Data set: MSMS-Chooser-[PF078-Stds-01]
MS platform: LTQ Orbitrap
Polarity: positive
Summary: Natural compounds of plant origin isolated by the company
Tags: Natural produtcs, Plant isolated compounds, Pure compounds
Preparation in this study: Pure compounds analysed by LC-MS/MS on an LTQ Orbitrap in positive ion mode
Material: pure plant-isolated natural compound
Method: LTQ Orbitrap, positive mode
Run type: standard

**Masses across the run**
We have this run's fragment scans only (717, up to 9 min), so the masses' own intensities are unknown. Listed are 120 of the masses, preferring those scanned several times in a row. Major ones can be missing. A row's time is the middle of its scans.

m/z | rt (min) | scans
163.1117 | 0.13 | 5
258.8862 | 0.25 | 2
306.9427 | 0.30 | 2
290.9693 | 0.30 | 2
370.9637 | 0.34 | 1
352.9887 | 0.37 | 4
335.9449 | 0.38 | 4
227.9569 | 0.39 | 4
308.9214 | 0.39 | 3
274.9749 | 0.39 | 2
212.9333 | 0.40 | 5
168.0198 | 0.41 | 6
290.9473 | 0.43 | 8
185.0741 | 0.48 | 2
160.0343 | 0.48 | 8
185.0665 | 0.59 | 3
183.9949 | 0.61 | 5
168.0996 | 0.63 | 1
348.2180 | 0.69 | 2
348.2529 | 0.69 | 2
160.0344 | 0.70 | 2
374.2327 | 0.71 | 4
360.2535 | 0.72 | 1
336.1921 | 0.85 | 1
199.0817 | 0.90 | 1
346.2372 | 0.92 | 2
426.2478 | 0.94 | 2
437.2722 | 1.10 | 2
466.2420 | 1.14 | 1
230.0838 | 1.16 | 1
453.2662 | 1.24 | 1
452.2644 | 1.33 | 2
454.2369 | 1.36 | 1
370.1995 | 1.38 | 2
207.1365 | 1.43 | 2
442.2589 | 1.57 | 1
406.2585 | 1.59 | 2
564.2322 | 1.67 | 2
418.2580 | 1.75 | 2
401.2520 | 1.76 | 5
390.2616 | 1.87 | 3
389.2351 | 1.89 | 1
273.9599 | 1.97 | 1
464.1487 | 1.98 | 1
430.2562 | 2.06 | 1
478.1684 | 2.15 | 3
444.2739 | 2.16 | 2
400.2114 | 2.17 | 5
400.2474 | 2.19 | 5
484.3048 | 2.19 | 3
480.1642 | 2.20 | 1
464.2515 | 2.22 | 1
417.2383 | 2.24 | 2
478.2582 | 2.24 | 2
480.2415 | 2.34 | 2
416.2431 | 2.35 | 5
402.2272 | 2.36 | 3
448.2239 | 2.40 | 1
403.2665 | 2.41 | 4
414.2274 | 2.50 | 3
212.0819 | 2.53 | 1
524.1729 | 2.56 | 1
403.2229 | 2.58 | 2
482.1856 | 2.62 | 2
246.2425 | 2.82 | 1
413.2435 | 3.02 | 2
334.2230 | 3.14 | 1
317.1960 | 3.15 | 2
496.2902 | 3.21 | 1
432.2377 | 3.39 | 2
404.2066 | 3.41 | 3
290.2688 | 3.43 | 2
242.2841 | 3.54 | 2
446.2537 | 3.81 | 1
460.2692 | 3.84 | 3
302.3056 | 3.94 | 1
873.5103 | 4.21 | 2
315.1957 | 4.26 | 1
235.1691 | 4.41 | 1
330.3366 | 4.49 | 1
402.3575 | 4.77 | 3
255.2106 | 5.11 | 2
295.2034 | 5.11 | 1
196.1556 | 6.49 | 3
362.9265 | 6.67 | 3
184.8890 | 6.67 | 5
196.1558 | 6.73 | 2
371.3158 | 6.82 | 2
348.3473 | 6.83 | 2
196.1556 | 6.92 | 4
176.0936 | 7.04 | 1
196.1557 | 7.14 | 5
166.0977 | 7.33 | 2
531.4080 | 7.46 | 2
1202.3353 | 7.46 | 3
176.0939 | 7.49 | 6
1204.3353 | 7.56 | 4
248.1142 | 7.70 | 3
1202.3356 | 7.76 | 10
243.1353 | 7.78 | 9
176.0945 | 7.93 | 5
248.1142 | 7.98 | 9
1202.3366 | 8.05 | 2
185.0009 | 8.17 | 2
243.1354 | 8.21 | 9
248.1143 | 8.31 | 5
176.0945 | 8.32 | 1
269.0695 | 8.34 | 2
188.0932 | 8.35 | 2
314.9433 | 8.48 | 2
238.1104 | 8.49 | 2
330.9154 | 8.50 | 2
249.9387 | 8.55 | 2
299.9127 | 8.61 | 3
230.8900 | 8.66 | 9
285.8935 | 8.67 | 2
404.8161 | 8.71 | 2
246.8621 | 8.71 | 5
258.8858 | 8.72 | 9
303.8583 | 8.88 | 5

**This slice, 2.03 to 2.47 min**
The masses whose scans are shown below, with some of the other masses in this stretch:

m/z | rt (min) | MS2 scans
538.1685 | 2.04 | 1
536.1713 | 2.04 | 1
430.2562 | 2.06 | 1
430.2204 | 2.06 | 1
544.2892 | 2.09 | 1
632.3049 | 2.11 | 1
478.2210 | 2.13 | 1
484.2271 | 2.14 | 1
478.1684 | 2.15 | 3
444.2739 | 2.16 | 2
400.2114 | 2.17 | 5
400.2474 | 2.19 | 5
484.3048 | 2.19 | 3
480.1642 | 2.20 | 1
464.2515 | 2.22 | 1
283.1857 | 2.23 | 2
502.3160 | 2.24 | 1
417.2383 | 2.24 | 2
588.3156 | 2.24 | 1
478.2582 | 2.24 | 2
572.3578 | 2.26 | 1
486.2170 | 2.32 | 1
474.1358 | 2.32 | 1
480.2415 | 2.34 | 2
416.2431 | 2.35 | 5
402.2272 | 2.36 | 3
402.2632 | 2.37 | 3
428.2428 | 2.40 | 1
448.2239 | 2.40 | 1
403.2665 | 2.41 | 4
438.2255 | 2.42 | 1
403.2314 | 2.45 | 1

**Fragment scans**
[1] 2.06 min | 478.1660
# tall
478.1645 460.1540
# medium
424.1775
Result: Neutral losses: H2O to 460.1540. Candidate ion formulas, none certain: C22H33KNO6S+, score 0.44. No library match.

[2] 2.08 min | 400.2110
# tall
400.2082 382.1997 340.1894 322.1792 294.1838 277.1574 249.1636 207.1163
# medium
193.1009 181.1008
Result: Composition C23H30NO5+; not identified further. (p = 1.00).
Peak assignments: 400.2082 precursor; 382.1997 C23H28NO4+; 340.1894 C21H26NO3+; 322.1792 C21H24NO2+; 294.1838 C20H24NO+; 277.1574 C20H21O+; 249.1636 C19H21+; 207.1163 C16H15+; 193.1009 C15H13+; 181.1008 C14H13+

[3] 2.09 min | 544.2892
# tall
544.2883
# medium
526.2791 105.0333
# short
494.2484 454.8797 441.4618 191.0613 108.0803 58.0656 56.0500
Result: Tentative composition C30H42NO8+. (p = 0.52).
Chance of each structure for C30H41NO8 [M+H]+: CCN1CC2(COC(=O)c3ccccc3)CCC(O)C34C5CC6C(OC)CC(OC)(C5C6O)C(O)(C(O)C23)C14, p=0.23; CCN1CC2(C)CCC(O)C34C2C(OC)C(O)(C13)C1(O)CC(OC)C2CC4(O)C1C2OC(=O)c1ccccc1, p=0.10; CCN1CC2(CO)CCC(O)C34C5CC6C(OC)CC(O)(C5C6OC(=O)c5ccccc5)C(O)(C(OC)C23)C14, p=0.06; not listed, p=0.61
Peak assignments: 544.2883 precursor; 526.2791 C30H40NO7+; 108.0803 C7H10N+; 105.0333 C7H5O+; 58.0656 C3H8N+; 56.0500 C3H6N+

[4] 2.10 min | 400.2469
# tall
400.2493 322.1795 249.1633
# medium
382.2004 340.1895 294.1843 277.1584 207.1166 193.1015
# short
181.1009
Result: No formula scored well. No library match.

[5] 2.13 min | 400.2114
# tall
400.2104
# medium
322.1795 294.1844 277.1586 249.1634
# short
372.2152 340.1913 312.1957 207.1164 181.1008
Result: Composition C23H30NO5+; not identified further. (p = 1.00).
Peak assignments: 400.2104 precursor; 372.2152 C22H30NO4+; 340.1913 C21H26NO3+; 322.1795 C21H24NO2+; 312.1957 C20H26NO2+; 294.1844 C20H24NO+; 277.1586 C20H21O+; 249.1634 C19H21+; 207.1164 C16H15+; 181.1008 C14H13+

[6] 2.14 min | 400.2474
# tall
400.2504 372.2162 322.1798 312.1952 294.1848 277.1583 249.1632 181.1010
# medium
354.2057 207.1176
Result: Neutral losses: C2H4 to 372.2162, C2H6O to 354.2057. No formula scored well. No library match.

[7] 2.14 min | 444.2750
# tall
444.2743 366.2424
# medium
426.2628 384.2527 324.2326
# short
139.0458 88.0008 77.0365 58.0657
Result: Ion C26H38NO5+, likely [M+H]+ of C26H37NO5; structure open. (p = 0.72).
Chance of each structure for C26H37NO5 [M+H]+: 12-acetyllucidusculine, C=C1C2CC3(C1OC(C)=O)C1CC4C5(C)CCC(O)C4(C1N(CC)C5)C3CC2OC(C)=O, p=0.22; not listed, p=0.78
Peak assignments: 444.2743 precursor; 426.2628 C26H36NO4+; 384.2527 C24H34NO3+; 366.2424 C24H32NO2+; 324.2326 C22H30NO+; 58.0657 C3H8N+

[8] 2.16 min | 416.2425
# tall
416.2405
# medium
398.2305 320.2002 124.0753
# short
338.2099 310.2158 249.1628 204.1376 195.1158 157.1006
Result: Ion C24H34NO5+, likely [M+H]+ of C24H33NO5; structure open. (p = 0.91).
Peak assignments: 416.2405 precursor; 398.2305 C24H32NO4+; 338.2099 C22H28NO2+; 320.2002 C22H26NO+; 310.2158 C21H28NO+; 249.1628 C19H21+; 204.1376 C13H18NO+; 195.1158 C15H15+; 157.1006 C12H13+; 124.0753 C7H10NO+

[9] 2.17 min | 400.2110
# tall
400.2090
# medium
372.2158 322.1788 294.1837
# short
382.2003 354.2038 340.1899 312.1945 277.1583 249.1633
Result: Composition C23H30NO5+; not identified further. (p = 1.00).
Peak assignments: 400.2090 precursor; 382.2003 C23H28NO4+; 372.2158 C22H30NO4+; 340.1899 C21H26NO3+; 322.1788 C21H24NO2+; 312.1945 C20H26NO2+; 294.1837 C20H24NO+; 277.1583 C20H21O+; 249.1633 C19H21+

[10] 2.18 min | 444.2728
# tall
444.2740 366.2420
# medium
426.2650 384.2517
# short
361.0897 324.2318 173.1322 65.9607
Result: Ion C26H38NO5+, likely [M+H]+ of C26H37NO5; structure open. (p = 0.72).
Chance of each structure for C26H37NO5 [M+H]+: 12-acetyllucidusculine, C=C1C2CC3(C1OC(C)=O)C1CC4C5(C)CCC(O)C4(C1N(CC)C5)C3CC2OC(C)=O, p=0.22; not listed, p=0.78
Peak assignments: 444.2740 precursor; 426.2650 C26H36NO4+; 384.2517 C24H34NO3+; 366.2420 C24H32NO2+; 324.2318 C22H30NO+; 173.1322 C13H17+

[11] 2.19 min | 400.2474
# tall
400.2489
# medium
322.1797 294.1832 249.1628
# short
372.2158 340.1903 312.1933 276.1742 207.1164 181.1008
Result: Neutral losses: C2H4 to 372.2158. No formula scored well. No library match.

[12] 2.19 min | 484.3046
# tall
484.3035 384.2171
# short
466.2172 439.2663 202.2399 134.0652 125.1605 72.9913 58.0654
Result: Fragments with one fitting formula: 72.9913 C2HO3+, 58.0654 C3H8N+. Candidate ion formulas, none certain: C29H42NO5+, score 0.19. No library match.

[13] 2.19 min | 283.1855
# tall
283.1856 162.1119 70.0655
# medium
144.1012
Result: Likely Bis-tris propane, OCC(CO)(CO)NCCCNC(CO)(CO)CO (C11H26N2O6, [M+H]+). (p = 0.73). Likely class: Organonitrogen compounds.
Chance of each structure for C11H26N2O6 [M+H]+: Bis-tris propane, OCC(CO)(CO)NCCCNC(CO)(CO)CO, p=0.73; not listed, p=0.27
Peak assignments: 283.1856 precursor; 162.1119 C7H16NO3+; 144.1012 C7H14NO2+; 70.0655 C4H8N+

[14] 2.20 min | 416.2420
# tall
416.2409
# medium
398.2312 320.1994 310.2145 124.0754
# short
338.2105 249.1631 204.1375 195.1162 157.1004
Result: Ion C24H34NO5+, likely [M+H]+ of C24H33NO5; structure open. (p = 0.93).
Peak assignments: 416.2409 precursor; 398.2312 C24H32NO4+; 338.2105 C22H28NO2+; 320.1994 C22H26NO+; 249.1631 C19H21+; 204.1375 C13H18NO+; 195.1162 C15H15+; 157.1004 C12H13+; 124.0754 C7H10NO+

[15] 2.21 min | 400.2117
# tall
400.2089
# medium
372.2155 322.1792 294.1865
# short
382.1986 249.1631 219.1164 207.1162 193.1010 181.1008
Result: Composition C23H30NO5+; not identified further. (p = 1.00). Likely class: Prenol lipids.
Peak assignments: 400.2089 precursor; 382.1986 C23H28NO4+; 372.2155 C22H30NO4+; 322.1792 C21H24NO2+; 294.1865 C20H24NO+; 249.1631 C19H21+; 219.1164 C17H15+; 207.1162 C16H15+; 193.1010 C15H13+; 181.1008 C14H13+

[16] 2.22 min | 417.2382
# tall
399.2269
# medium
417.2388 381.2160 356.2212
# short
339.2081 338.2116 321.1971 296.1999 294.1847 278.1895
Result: Ion C23H33N2O5+, likely [M+H]+ of C23H32N2O5; structure open. (p = 0.84).
Peak assignments: 417.2388 precursor; 399.2269 C23H31N2O4+; 381.2160 C23H29N2O3+; 356.2212 C22H30NO3+; 339.2081 C21H27N2O2+; 321.1971 C21H25N2O+; 296.1999 C20H26NO+; 278.1895 C20H24N+

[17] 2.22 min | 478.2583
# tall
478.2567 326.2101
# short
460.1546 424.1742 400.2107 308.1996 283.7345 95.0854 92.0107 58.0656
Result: Tentative composition C29H36NO5+. (p = 0.55).
Chance of each structure for C29H35NO5 [M+H]+: O=C(O)C1=C(C(=O)OC(COc2ccccc2CCc2ccccc2)CN2CCCC2)CCCC1, p=0.39; not listed, p=0.61
Peak assignments: 478.2567 precursor; 400.2107 C23H30NO5+; 326.2101 C21H28NO2+; 308.1996 C21H26NO+; 58.0656 C3H8N+

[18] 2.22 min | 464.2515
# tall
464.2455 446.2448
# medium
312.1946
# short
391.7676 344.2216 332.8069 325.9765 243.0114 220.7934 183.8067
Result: Candidate ion formulas, none certain: C27H34N3O4+, score 0.11. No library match.

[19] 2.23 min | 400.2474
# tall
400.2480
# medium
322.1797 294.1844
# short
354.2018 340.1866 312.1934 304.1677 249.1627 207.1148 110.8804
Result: Tentative composition C24H34NO4+.

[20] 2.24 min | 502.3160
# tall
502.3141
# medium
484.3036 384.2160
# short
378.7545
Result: Tentative composition C29H44NO6+. (p = 0.54).
Peak assignments: 502.3141 precursor; 484.3036 C29H42NO5+; 384.2160 C23H30NO4+

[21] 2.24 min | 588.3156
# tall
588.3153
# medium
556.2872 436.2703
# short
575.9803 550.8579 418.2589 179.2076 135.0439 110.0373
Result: Tentative composition C32H46NO9+. (p = 0.52).
Chance of each structure for C32H45NO9 [M+H]+: CCN1CC2(COC)C(O)CC(OC)C34C5CC6(O)C(OC)CC(O)(C(CC23)C14)C5C6OC(=O)c1ccc(OC)cc1, p=0.08; CCN1CC2(COC)CCC(OC)C34C5CC6(O)C(OC)CC(O)(C(CC23O)C14)C5C6OC(=O)c1ccc(OC)cc1, p=0.06; not listed, p=0.86
Peak assignments: 588.3153 precursor; 556.2872 C31H42NO8+; 436.2703 C24H38NO6+; 418.2589 C24H36NO5+; 135.0439 C8H7O2+

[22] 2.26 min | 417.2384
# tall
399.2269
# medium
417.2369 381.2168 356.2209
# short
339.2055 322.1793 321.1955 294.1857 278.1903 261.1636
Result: Ion C23H33N2O5+, likely [M+H]+ of C23H32N2O5; structure open. (p = 0.87).
Peak assignments: 417.2369 precursor; 399.2269 C23H31N2O4+; 381.2168 C23H29N2O3+; 356.2209 C22H30NO3+; 339.2055 C21H27N2O2+; 322.1793 C21H24NO2+; 294.1857 C20H24NO+; 278.1903 C20H24N+; 261.1636 C20H21+

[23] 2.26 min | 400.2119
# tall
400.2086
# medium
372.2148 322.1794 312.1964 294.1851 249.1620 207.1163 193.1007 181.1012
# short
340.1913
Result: Tentative composition C23H30NO5+. (p = 0.58).
Chance of each structure for C23H29NO5 [M+H]+: Sczukinine, C=C1C2CC3C4(CC(=O)C5C6(C)CC(OC(C)=O)CC53C(C4C2=O)N(C)C6)C1O, p=0.04; COC(=O)C1=C(CCO)C2=C(O)CCC3CN4CC(C)C5CC4C3(C)C2=C1C5=O, p=0.03; C=C1C2CC3C4(CC(=O)C5C6(C)CC(O)CC53C(C4C2=O)N(C)C6)C1OC(C)=O (in silico), p=0.03; not listed, p=0.90
Peak assignments: 400.2086 precursor; 372.2148 C22H30NO4+; 340.1913 C21H26NO3+; 322.1794 C21H24NO2+; 312.1964 C20H26NO2+; 294.1851 C20H24NO+; 207.1163 C16H15+; 193.1007 C15H13+; 181.1012 C14H13+

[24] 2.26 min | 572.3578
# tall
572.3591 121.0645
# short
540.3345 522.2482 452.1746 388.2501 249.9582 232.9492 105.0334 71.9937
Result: Candidate ion formulas, none certain: C33H50NO7+, score 0.35. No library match.

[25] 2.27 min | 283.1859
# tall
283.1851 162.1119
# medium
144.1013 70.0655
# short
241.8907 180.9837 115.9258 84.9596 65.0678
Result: Likely Bis-tris propane, OCC(CO)(CO)NCCCNC(CO)(CO)CO (C11H26N2O6, [M+H]+). (p = 0.72). Likely class: Organonitrogen compounds.
Chance of each structure for C11H26N2O6 [M+H]+: Bis-tris propane, OCC(CO)(CO)NCCCNC(CO)(CO)CO, p=0.72; not listed, p=0.28
Peak assignments: 283.1851 precursor; 162.1119 C7H16NO3+; 144.1013 C7H14NO2+; 70.0655 C4H8N+

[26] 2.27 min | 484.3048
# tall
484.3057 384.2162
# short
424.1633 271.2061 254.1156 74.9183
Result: Candidate ion formulas, none certain: C29H42NO5+, score 0.19. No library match.

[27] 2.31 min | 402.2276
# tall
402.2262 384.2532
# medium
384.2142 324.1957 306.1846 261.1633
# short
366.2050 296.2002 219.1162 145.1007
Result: Ion C23H32NO5+, likely [M+H]+ of C23H31NO5; structure open. (p = 0.97).
Peak assignments: 402.2262 precursor; 366.2050 C23H28NO3+; 324.1957 C21H26NO2+; 306.1846 C21H24NO+; 296.2002 C20H26NO+; 261.1633 C20H21+; 219.1162 C17H15+; 145.1007 C11H13+

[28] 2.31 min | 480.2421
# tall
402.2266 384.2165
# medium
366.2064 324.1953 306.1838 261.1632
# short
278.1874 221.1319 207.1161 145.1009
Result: Candidate ion formulas, none certain: C25H38NO6S+, score 0.25. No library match.

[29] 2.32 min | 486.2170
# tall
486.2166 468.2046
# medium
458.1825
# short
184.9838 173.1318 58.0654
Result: Neutral losses: H2O to 468.2046. Candidate ion formulas, none certain: C17H37NNaO13+, score 0.10. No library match.

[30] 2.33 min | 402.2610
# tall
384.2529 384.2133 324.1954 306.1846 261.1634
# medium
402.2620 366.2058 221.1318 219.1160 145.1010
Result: Ion C24H36NO4+, likely [M+H]+ of C24H35NO4; structure open. (p = 0.97).
Peak assignments: 402.2620 precursor; 384.2529 C24H34NO3+; 324.1954 C21H26NO2+; 306.1846 C21H24NO+; 221.1318 C17H17+; 219.1160 C17H15+; 145.1010 C11H13+

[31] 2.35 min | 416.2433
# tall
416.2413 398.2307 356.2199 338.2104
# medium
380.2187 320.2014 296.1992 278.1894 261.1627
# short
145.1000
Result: Ion C24H34NO5+, likely [M+H]+ of C24H33NO5; structure open. (p = 0.98).
Peak assignments: 416.2413 precursor; 398.2307 C24H32NO4+; 356.2199 C22H30NO3+; 338.2104 C22H28NO2+; 320.2014 C22H26NO+; 296.1992 C20H26NO+; 278.1894 C20H24N+

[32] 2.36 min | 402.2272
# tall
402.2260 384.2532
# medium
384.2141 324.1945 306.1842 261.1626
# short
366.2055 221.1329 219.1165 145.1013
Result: Ion C23H32NO5+, likely [M+H]+ of C23H31NO5; structure open. (p = 0.97).
Peak assignments: 402.2260 precursor; 366.2055 C23H28NO3+; 324.1945 C21H26NO2+; 306.1842 C21H24NO+; 261.1626 C20H21+; 221.1329 C17H17+; 219.1165 C17H15+; 145.1013 C11H13+

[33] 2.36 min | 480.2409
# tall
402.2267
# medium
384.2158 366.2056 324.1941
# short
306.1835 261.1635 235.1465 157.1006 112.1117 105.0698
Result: Fragments with one fitting formula: 105.0698 C8H9+. Candidate ion formulas, none certain: C25H38NO6S+, score 0.30. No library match.

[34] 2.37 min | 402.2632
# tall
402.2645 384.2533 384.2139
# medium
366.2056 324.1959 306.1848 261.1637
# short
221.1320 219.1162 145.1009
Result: Ion C24H36NO4+, likely [M+H]+ of C24H35NO4; structure open. (p = 0.98).
Peak assignments: 402.2645 precursor; 384.2533 C24H34NO3+; 324.1959 C21H26NO2+; 306.1848 C21H24NO+; 221.1320 C17H17+; 219.1162 C17H15+; 145.1009 C11H13+

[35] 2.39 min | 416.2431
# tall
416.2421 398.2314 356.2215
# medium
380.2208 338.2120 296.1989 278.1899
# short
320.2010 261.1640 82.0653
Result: Ion C24H34NO5+, likely [M+H]+ of C24H33NO5; structure open. (p = 0.98).
Peak assignments: 416.2421 precursor; 398.2314 C24H32NO4+; 380.2208 C24H30NO3+; 356.2215 C22H30NO3+; 338.2120 C22H28NO2+; 320.2010 C22H26NO+; 278.1899 C20H24N+; 82.0653 C5H8N+

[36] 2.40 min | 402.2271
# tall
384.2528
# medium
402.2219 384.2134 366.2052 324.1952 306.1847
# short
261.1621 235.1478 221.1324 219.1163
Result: Ion C23H32NO5+, likely [M+H]+ of C23H31NO5; structure open.

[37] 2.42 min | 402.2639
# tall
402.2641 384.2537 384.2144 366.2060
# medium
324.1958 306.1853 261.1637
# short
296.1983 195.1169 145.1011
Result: Ion C24H36NO4+, likely [M+H]+ of C24H35NO4; structure open. (p = 0.97).
Peak assignments: 402.2641 precursor; 384.2537 C24H34NO3+; 324.1958 C21H26NO2+; 306.1853 C21H24NO+; 195.1169 C15H15+; 145.1011 C11H13+

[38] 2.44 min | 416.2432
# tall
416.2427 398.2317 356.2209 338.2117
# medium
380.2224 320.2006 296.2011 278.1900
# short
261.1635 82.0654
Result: Ion C24H34NO5+, likely [M+H]+ of C24H33NO5; structure open. (p = 0.99).
Peak assignments: 416.2427 precursor; 398.2317 C24H32NO4+; 380.2224 C24H30NO3+; 356.2209 C22H30NO3+; 338.2117 C22H28NO2+; 320.2006 C22H26NO+; 296.2011 C20H26NO+; 278.1900 C20H24N+; 82.0654 C5H8N+

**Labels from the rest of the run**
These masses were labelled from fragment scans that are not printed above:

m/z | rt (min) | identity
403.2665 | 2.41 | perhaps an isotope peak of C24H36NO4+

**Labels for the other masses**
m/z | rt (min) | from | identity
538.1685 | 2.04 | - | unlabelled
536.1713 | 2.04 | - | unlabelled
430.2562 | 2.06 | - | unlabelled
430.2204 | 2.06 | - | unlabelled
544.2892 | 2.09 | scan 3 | tentatively C30H42NO8+
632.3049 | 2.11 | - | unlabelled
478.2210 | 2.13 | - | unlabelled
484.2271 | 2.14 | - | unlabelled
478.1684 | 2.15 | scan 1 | unlabelled
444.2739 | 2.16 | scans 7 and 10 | probably C26H37NO5 [M+H]+
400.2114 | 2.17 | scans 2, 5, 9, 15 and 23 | C23H30NO5+
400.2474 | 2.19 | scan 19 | tentatively C24H34NO4+
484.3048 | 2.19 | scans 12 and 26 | unlabelled
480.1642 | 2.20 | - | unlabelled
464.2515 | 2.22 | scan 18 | unlabelled
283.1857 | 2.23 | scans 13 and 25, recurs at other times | likely Bis-tris propane, C11H26N2O6 [M+H]+, usually a lab contaminant (perhaps background, or a peak's tail)
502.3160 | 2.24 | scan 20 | tentatively C29H44NO6+
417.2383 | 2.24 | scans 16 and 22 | probably C23H32N2O5 [M+H]+
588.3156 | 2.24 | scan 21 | tentatively C32H46NO9+
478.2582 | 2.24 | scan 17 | tentatively C29H36NO5+
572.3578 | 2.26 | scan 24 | unlabelled
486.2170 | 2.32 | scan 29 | unlabelled
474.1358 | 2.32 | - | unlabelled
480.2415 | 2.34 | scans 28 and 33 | unlabelled
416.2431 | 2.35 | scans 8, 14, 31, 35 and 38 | probably C24H33NO5 [M+H]+
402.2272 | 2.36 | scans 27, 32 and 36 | probably C23H31NO5 [M+H]+
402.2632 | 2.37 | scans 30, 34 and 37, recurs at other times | probably C24H35NO4 [M+H]+ (perhaps background, or a peak's tail)
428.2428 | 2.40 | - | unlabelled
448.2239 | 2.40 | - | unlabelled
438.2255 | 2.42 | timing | probably [M+Na]+ of the molecule that gives 416.2431 (C24H33NO5)
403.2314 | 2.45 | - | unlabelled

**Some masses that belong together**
- At 2.35 min, 2 masses probably come from one molecule, C24H33NO5: 416.2431 [M+H]+ and 438.2255 [M+Na]+.